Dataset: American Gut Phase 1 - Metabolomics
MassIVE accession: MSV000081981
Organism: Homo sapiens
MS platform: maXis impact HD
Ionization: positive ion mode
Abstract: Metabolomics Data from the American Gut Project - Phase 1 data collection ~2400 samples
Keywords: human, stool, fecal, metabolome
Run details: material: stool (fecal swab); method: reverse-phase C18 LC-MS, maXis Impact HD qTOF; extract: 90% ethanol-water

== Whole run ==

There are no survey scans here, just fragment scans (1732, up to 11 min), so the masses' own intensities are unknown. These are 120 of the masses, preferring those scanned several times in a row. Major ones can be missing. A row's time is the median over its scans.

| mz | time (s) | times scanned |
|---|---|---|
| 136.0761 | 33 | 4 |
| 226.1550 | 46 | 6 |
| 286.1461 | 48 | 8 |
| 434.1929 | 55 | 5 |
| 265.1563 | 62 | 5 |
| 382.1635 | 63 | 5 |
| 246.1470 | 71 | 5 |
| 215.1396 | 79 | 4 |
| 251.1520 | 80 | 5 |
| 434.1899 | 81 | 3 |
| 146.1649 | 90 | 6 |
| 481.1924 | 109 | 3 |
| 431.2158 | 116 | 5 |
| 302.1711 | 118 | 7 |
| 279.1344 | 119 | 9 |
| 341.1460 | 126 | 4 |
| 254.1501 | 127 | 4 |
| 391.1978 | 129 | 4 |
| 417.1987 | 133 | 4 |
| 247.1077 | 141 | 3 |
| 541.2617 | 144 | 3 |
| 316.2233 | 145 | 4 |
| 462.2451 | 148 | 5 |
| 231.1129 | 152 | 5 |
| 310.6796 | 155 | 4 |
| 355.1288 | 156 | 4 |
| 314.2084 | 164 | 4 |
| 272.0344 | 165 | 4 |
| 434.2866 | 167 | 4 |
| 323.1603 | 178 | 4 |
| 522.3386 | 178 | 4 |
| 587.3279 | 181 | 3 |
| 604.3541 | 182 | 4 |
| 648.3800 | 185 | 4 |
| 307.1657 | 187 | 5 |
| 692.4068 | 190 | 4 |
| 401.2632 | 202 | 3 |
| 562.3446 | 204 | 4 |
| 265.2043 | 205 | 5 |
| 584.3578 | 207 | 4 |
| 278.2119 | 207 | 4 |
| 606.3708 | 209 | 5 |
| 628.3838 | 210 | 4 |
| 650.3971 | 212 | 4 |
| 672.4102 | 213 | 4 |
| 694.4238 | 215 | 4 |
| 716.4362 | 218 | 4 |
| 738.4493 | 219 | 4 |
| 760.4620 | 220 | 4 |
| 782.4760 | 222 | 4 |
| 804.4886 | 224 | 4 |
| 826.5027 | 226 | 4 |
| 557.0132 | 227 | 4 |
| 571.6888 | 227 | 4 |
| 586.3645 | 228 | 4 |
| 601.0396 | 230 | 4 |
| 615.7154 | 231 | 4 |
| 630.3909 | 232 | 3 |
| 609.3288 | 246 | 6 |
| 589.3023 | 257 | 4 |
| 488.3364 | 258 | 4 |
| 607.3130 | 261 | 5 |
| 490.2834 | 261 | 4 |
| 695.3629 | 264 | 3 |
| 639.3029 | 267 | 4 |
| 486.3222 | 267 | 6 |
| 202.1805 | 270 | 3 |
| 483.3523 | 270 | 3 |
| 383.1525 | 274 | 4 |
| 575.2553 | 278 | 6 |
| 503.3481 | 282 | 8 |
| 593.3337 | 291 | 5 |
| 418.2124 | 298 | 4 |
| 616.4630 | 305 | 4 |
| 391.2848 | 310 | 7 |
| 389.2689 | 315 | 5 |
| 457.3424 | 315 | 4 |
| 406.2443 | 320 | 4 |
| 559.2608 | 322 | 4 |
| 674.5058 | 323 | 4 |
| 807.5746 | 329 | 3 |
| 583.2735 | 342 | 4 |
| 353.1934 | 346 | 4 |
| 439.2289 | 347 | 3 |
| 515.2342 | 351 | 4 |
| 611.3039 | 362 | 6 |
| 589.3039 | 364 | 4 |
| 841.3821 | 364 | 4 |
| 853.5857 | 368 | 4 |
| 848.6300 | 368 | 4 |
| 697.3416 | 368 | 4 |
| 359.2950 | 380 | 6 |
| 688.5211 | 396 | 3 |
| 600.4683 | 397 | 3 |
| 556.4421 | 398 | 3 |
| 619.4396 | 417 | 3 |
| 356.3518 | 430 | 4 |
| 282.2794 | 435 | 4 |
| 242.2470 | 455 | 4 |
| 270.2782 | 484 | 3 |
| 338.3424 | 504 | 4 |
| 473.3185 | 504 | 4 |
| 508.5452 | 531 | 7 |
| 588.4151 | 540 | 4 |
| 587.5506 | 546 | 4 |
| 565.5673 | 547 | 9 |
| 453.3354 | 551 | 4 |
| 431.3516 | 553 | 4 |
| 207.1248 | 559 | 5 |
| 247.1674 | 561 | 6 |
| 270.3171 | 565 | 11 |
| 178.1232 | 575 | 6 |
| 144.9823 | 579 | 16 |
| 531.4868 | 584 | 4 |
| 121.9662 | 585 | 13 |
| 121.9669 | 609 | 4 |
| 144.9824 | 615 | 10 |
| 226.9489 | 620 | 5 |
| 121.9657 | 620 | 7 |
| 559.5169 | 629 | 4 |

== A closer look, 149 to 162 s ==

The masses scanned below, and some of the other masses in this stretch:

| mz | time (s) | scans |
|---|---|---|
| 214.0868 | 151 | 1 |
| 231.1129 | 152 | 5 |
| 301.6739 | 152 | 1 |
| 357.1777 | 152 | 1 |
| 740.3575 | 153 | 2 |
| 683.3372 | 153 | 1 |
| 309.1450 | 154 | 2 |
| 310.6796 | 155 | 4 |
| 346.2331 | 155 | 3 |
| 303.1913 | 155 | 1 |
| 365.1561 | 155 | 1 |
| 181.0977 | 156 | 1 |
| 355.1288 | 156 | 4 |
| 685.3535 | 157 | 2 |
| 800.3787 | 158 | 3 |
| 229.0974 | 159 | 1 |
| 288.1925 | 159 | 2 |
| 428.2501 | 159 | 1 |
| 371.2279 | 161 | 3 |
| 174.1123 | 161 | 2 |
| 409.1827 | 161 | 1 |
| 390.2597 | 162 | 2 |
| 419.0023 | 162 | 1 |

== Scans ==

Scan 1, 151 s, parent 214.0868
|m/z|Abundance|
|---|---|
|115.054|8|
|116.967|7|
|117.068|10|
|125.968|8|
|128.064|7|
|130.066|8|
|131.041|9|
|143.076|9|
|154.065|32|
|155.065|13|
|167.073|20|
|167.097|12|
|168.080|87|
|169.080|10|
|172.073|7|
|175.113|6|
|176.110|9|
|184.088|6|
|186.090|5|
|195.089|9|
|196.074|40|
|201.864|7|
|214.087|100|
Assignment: Likely formula C13H11NO2 ([M+H]+, ion C13H12NO2+).
Peak assignments:
214.087 C13H12NO2+ (precursor)
168.080 C12H10N+ (CH2O2 lost)
167.073 C12H9N+•
154.065 C11H8N+ (C2H4O2 lost)
115.054 C9H7+ (C4H5NO2 lost)
Chance of each structure for C13H11NO2 [M+H]+:
0.09 N-phenylanthranilic acid, O=C(O)c1ccccc1Nc1ccccc1
0.03 2-(2-pyridin-2-ylphenyl)acetic acid, O=C(O)Cc1ccccc1-c1ccccn1
0.88 none of these

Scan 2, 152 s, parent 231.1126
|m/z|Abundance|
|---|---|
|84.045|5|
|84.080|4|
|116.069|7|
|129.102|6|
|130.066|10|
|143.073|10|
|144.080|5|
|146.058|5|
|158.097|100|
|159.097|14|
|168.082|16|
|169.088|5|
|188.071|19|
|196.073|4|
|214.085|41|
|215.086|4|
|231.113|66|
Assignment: Likely Tetrahydroharman-3-carboxylic acid, CC1NC(C(=O)O)Cc2c1[nH]c1ccccc21 (C13H14N2O2, [M+H]+). Class: Harmala alkaloids. This scan alone may not settle the call.
Peak assignments:
231.113 C13H15N2O2+ (precursor)
188.071 C11H10NO2+ (C2H5N lost)
158.097 C11H12N+ (C2H3NO2 lost)
130.066 C9H8N+ indolylmethyl (quinolinium)
84.080 C5H10N+
84.045 C4H6NO+
Chance of each structure for C13H14N2O2 [M+H]+:
0.77 Tetrahydroharman-3-carboxylic acid, CC1NC(C(=O)O)Cc2c1[nH]c1ccccc21
0.23 none of these

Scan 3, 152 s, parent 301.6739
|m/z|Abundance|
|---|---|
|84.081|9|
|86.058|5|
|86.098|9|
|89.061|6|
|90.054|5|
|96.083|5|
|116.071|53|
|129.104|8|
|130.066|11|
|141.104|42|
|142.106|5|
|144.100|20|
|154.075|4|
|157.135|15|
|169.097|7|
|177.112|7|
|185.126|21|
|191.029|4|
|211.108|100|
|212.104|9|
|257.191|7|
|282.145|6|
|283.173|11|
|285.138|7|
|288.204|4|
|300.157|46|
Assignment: Fragments with one fitting formula: 84.081 C5H10N+.

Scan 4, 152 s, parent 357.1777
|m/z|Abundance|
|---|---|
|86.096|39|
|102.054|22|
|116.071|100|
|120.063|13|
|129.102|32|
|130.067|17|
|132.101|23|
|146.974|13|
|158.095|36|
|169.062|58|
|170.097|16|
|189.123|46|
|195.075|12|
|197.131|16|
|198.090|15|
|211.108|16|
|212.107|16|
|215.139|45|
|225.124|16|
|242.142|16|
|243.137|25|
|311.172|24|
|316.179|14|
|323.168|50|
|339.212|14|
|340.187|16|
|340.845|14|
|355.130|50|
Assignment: Likely formula C15H24N4O6 ([M+H]+, ion C15H25N4O6+). This scan alone may not settle the call.
Peak assignments:
311.172 C14H23N4O4+ (CH2O2 lost)
243.137 C14H17N3O+•
225.124 C11H17N2O3+
215.139 C10H19N2O3+
212.107 C14H14NO+
211.108 C10H15N2O3+
189.123 C8H17N2O3+
170.097 C12H12N+
169.062 C7H9N2O3+
129.102 C6H13N2O+
116.071 C5H10NO2+
86.096 C5H12N+

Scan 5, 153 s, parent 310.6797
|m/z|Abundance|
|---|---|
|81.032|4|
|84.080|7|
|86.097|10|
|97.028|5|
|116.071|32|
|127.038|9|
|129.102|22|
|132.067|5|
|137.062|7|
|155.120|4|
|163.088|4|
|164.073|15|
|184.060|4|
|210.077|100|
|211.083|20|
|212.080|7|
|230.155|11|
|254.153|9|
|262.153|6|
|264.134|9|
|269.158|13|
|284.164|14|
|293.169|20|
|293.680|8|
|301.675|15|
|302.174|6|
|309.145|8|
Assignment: Fragments with one fitting formula: 86.097 C5H12N+, 84.080 C5H10N+.

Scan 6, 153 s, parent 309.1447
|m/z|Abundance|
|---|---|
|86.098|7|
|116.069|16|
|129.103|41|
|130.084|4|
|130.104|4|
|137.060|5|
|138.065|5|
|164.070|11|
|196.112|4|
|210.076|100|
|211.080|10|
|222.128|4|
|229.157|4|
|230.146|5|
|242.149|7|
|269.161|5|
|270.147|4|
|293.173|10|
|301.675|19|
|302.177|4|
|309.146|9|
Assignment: Likely formula C15H20N2O5 ([M+H]+, ion C15H21N2O5+).
Peak assignments:
309.146 C15H21N2O5+ (precursor)
210.076 C10H12NO4+ (C5H9NO lost)
196.112 C14H14N+
164.070 C9H10NO2+
137.060 C8H9O2+
129.103 C6H13N2O+

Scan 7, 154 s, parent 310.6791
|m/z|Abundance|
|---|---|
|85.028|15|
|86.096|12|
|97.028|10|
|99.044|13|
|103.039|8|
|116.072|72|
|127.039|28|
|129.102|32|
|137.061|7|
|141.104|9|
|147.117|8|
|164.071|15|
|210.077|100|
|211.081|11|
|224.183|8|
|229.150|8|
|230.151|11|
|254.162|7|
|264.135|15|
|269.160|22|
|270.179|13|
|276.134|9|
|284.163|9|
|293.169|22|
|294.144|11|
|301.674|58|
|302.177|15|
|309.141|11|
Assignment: Fragments with one fitting formula: 103.039 C4H7O3+, 86.096 C5H12N+, 85.028 C4H5O2+.

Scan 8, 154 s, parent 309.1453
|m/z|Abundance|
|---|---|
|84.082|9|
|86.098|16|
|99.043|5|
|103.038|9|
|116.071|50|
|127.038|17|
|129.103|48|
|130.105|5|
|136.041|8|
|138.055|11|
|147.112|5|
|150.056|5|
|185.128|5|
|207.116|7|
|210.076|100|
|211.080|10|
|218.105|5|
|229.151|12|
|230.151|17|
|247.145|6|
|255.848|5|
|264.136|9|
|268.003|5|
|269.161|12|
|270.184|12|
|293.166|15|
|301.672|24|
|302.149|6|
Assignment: Likely formula C15H20N2O5 ([M+H]+, ion C15H21N2O5+). This scan alone may not settle the call.
Peak assignments:
247.145 C14H19N2O2+ (CH2O3 lost)
210.076 C10H12NO4+ (C5H9NO lost)
185.128 C9H17N2O2+
150.056 C8H8NO2+
147.112 C6H15N2O2+
138.055 C7H8NO2+
129.103 C6H13N2O+
127.038 C6H7O3+
116.071 C5H10NO2+
103.038 C4H7O3+
84.082 C5H10N+

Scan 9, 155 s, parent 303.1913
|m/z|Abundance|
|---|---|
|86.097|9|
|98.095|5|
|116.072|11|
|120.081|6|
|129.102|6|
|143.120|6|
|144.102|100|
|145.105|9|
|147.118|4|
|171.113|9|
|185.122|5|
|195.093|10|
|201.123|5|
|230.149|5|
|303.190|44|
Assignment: Best ion formula, uncertain: C14H27N2O5+. Class: Carboxylic acids and derivatives.
Peak assignments:
303.190 C14H27N2O5+ (precursor)
201.123 C9H17N2O3+
171.113 C8H15N2O2+
144.102 C7H14NO2+
129.102 C6H13N2O+
120.081 C8H10N+
116.072 C5H10NO2+
86.097 C5H12N+

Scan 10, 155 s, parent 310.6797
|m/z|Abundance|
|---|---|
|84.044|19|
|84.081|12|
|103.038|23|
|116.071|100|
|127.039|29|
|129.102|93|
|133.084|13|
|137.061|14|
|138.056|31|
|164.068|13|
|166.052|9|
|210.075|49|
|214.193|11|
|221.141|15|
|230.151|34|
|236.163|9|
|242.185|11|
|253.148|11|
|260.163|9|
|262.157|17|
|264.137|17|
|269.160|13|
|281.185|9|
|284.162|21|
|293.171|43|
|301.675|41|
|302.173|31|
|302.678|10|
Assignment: Fragments with one fitting formula: 84.081 C5H10N+, 84.044 C4H6NO+. Often a marker: 84.044 (glutamate or glutamine fragment); isomers are possible.

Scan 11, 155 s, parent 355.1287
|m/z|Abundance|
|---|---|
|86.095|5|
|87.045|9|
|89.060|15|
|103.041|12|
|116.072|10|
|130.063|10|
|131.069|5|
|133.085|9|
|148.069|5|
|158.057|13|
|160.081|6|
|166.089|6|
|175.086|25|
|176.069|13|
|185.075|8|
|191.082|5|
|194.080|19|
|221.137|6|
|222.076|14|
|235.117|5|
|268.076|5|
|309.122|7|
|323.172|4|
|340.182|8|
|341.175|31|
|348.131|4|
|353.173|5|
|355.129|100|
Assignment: Best ion formula, uncertain: C19H19N2O5+.

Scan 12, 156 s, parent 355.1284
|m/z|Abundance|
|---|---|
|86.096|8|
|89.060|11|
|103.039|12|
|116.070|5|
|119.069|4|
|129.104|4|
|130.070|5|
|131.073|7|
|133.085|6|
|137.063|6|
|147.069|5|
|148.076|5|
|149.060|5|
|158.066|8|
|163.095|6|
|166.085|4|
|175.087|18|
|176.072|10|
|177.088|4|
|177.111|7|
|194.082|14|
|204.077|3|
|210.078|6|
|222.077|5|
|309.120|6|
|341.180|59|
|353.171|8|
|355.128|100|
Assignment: Fragments with one fitting formula: 116.070 C5H10NO2+, 103.039 C4H7O3+, 89.060 C4H9O2+, 86.096 C5H12N+. Often a marker: 89.060 (polyethylene glycol unit); isomers are possible.

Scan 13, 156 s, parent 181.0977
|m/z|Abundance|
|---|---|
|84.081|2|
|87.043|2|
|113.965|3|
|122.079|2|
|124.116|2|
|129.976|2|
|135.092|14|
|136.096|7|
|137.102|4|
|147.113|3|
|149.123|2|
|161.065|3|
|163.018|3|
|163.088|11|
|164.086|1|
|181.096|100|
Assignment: Best ion formula, uncertain: C9H13N2O2+.

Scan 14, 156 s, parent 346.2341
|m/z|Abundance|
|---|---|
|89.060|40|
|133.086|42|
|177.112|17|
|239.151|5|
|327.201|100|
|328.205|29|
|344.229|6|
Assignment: Fragments with one fitting formula: 133.086 C6H13O3+, 89.060 C4H9O2+. Often a marker: 133.086 (polyethylene glycol unit), 89.060 (polyethylene glycol unit); isomers are possible.

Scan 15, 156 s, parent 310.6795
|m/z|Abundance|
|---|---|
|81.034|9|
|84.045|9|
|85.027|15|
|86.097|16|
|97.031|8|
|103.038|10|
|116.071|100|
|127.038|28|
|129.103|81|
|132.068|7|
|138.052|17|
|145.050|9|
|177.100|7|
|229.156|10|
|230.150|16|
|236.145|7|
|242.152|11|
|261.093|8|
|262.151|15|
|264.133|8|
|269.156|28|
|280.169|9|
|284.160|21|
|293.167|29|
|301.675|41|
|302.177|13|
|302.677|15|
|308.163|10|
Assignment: Fragments with one fitting formula: 103.038 C4H7O3+, 86.097 C5H12N+, 84.045 C4H6NO+, 81.034 C5H5O+. Often a marker: 86.097 (leucine or isoleucine immonium); isomers are possible.

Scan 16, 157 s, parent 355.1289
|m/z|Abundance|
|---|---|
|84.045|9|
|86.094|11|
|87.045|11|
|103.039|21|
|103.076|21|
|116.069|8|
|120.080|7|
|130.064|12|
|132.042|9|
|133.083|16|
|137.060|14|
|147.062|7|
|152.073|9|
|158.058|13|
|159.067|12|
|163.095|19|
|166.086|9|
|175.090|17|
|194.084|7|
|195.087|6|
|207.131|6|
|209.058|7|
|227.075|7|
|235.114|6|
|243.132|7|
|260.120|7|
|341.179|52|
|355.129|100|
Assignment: Fragments with one fitting formula: 120.080 C8H10N+, 103.076 C5H11O2+, 103.039 C4H7O3+, 87.045 C4H7O2+, 84.045 C4H6NO+. Often a marker: 84.045 (glutamate or glutamine fragment); isomers are possible.

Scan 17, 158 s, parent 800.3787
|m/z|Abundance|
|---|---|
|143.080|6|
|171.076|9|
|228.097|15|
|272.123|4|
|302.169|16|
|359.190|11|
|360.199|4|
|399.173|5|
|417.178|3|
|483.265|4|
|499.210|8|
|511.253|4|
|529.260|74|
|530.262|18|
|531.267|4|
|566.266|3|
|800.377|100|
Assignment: Best ion formula, uncertain: C33H54N9O14+.
Peak assignments:
800.377 C33H54N9O14+ (precursor)
302.169 C9H20N9O3+
171.076 C7H11N2O3+

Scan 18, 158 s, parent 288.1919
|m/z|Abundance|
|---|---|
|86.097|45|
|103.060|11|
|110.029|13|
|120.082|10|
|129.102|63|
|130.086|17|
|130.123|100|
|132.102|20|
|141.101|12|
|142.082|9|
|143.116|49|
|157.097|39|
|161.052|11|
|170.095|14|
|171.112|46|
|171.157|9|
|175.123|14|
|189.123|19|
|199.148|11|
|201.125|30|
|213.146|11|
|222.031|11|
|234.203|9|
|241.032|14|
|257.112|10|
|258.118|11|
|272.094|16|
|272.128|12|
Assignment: Likely formula C13H25N3O4 ([M+H]+, ion C13H26N3O4+). This scan alone may not settle the call.
Peak assignments:
201.125 C12H15N3+•
189.123 C8H17N2O3+ (C5H9NO lost)
175.123 C11H15N2+
171.112 C8H15N2O2+
157.097 C7H13N2O2+
132.102 C6H14NO2+
130.123 C7H16NO+
130.086 C6H12NO2+
129.102 C6H13N2O+
120.082 C8H10N+
86.097 C5H12N+
Chance of each structure for C13H25N3O4 [M+H]+:
0.11 Gly-Leu-Val, CC(C)CC(NC(=O)CN)C(=O)NC(C(=O)O)C(C)C
0.09 Gly-Ile-Val, CCC(C)C(NC(=O)CN)C(=O)NC(C(=O)O)C(C)C
0.06 Val-Gly-Ile, CCC(C)C(NC(=O)CNC(=O)C(N)C(C)C)C(=O)O
0.06 Gly-Val-Ile, CCC(C)C(NC(=O)C(NC(=O)CN)C(C)C)C(=O)O
0.04 Leu-Gly-Val, CC(C)CC(N)C(=O)NCC(=O)NC(C(=O)O)C(C)C
0.64 none of these

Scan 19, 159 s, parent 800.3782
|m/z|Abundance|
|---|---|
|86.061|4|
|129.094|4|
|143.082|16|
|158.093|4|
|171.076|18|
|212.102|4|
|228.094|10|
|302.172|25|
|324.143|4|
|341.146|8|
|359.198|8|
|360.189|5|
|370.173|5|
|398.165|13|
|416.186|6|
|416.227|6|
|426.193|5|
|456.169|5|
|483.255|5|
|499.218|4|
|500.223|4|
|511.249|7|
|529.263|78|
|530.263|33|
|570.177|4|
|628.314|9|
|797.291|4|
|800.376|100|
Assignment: Fragments with one fitting formula: 171.076 C7H11N2O3+, 86.061 C4H8NO+.

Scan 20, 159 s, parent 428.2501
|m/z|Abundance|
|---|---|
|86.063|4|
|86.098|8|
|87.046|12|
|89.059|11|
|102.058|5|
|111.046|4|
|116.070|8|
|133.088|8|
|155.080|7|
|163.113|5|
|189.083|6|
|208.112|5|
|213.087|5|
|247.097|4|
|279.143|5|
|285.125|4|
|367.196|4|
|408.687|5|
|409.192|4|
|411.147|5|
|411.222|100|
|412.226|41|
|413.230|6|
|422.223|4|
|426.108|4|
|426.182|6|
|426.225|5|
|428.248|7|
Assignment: Best ion formula, uncertain: C19H34N5O6+. This scan alone may not settle the call.

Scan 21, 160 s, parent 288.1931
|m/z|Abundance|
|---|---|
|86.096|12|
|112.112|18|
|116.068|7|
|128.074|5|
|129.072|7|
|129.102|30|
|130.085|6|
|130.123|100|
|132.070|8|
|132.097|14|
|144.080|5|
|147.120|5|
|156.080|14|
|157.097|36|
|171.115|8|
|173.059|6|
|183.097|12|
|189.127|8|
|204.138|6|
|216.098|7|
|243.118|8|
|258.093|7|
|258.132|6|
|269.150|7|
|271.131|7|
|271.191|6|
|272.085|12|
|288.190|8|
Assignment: Best ion formula, uncertain: C13H26N3O4+. This scan alone may not settle the call.
Peak assignments:
288.190 C13H26N3O4+ (precursor)
216.098 C8H14N3O4+ (C5H12 lost)
157.097 C7H13N2O2+
156.080 C11H10N+
144.080 C10H10N+
130.123 C7H16NO+
129.102 C6H13N2O+
112.112 C7H14N+
86.096 C5H12N+
Chance of each structure for C13H25N3O4 [M+H]+:
0.09 Gly-Leu-Val, CC(C)CC(NC(=O)CN)C(=O)NC(C(=O)O)C(C)C
0.08 Gly-Ile-Val, CCC(C)C(NC(=O)CN)C(=O)NC(C(=O)O)C(C)C
0.05 Val-Gly-Ile, CCC(C)C(NC(=O)CNC(=O)C(N)C(C)C)C(=O)O
0.05 Gly-Val-Ile, CCC(C)C(NC(=O)C(NC(=O)CN)C(C)C)C(=O)O
0.03 Leu-Gly-Val, CC(C)CC(N)C(=O)NCC(=O)NC(C(=O)O)C(C)C
0.70 none of these

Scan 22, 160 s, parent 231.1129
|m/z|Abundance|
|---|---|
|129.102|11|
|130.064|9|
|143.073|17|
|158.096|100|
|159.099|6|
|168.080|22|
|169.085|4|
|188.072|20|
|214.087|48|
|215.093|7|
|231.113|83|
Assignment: Likely Tetrahydroharman-3-carboxylic acid, CC1NC(C(=O)O)Cc2c1[nH]c1ccccc21 (C13H14N2O2, [M+H]+). Class: Harmala alkaloids.
Peak assignments:
231.113 C13H15N2O2+ (precursor)
214.087 C13H12NO2+ (NH3 lost)
168.080 C12H10N+ (CH5NO2 lost)
158.096 C11H12N+ (C2H3NO2 lost)
143.073 C10H9N+•
Chance of each structure for C13H14N2O2 [M+H]+:
0.72 Tetrahydroharman-3-carboxylic acid, CC1NC(C(=O)O)Cc2c1[nH]c1ccccc21
0.28 none of these

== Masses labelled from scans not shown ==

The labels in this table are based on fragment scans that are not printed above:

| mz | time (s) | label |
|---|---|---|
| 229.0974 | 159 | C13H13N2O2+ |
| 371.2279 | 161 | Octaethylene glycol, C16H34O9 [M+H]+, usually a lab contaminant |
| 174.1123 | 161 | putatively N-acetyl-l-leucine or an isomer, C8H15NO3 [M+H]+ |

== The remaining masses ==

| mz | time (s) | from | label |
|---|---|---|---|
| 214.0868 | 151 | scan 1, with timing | probably [M+H-NH3]+ of the molecule that gives 231.1129 (likely Tetrahydroharman-3-carboxylic acid) |
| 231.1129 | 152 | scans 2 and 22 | likely Tetrahydroharman-3-carboxylic acid, C13H14N2O2 [M+H]+ |
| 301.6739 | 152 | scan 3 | no label |
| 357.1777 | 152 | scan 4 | probably C15H24N4O6 [M+H]+ |
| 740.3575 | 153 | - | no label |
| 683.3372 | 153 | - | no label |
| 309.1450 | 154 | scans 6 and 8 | probably C15H20N2O5 [M+H]+ |
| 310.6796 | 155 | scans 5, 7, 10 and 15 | no label |
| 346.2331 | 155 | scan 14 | no label |
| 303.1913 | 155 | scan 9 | tentatively C14H27N2O5+ |
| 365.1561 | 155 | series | probably an ethoxylated polymer, in a series 44.026 Da apart in neutral mass |
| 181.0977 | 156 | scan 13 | tentatively C9H13N2O2+ |
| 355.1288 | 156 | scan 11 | tentatively C19H19N2O5+ |
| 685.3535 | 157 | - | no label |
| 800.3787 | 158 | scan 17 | tentatively C33H54N9O14+ |
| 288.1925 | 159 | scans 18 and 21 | probably C13H25N3O4 [M+H]+ |
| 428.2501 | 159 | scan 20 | tentatively C19H34N5O6+ |
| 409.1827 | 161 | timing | probably [M+K]+ of the molecule that gives 371.2279 (Octaethylene glycol), usually a lab contaminant |
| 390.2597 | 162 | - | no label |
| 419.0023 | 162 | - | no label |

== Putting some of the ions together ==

- At 152 s, 2 masses probably come from one molecule, likely Tetrahydroharman-3-carboxylic acid (C13H14N2O2): 231.1129 [M+H]+ and 214.0868 [M+H-NH3]+.
- At 161 s, 2 masses probably come from one molecule, Octaethylene glycol (C16H34O9), usually a lab contaminant: 371.2279 [M+H]+ and 409.1827 [M+K]+.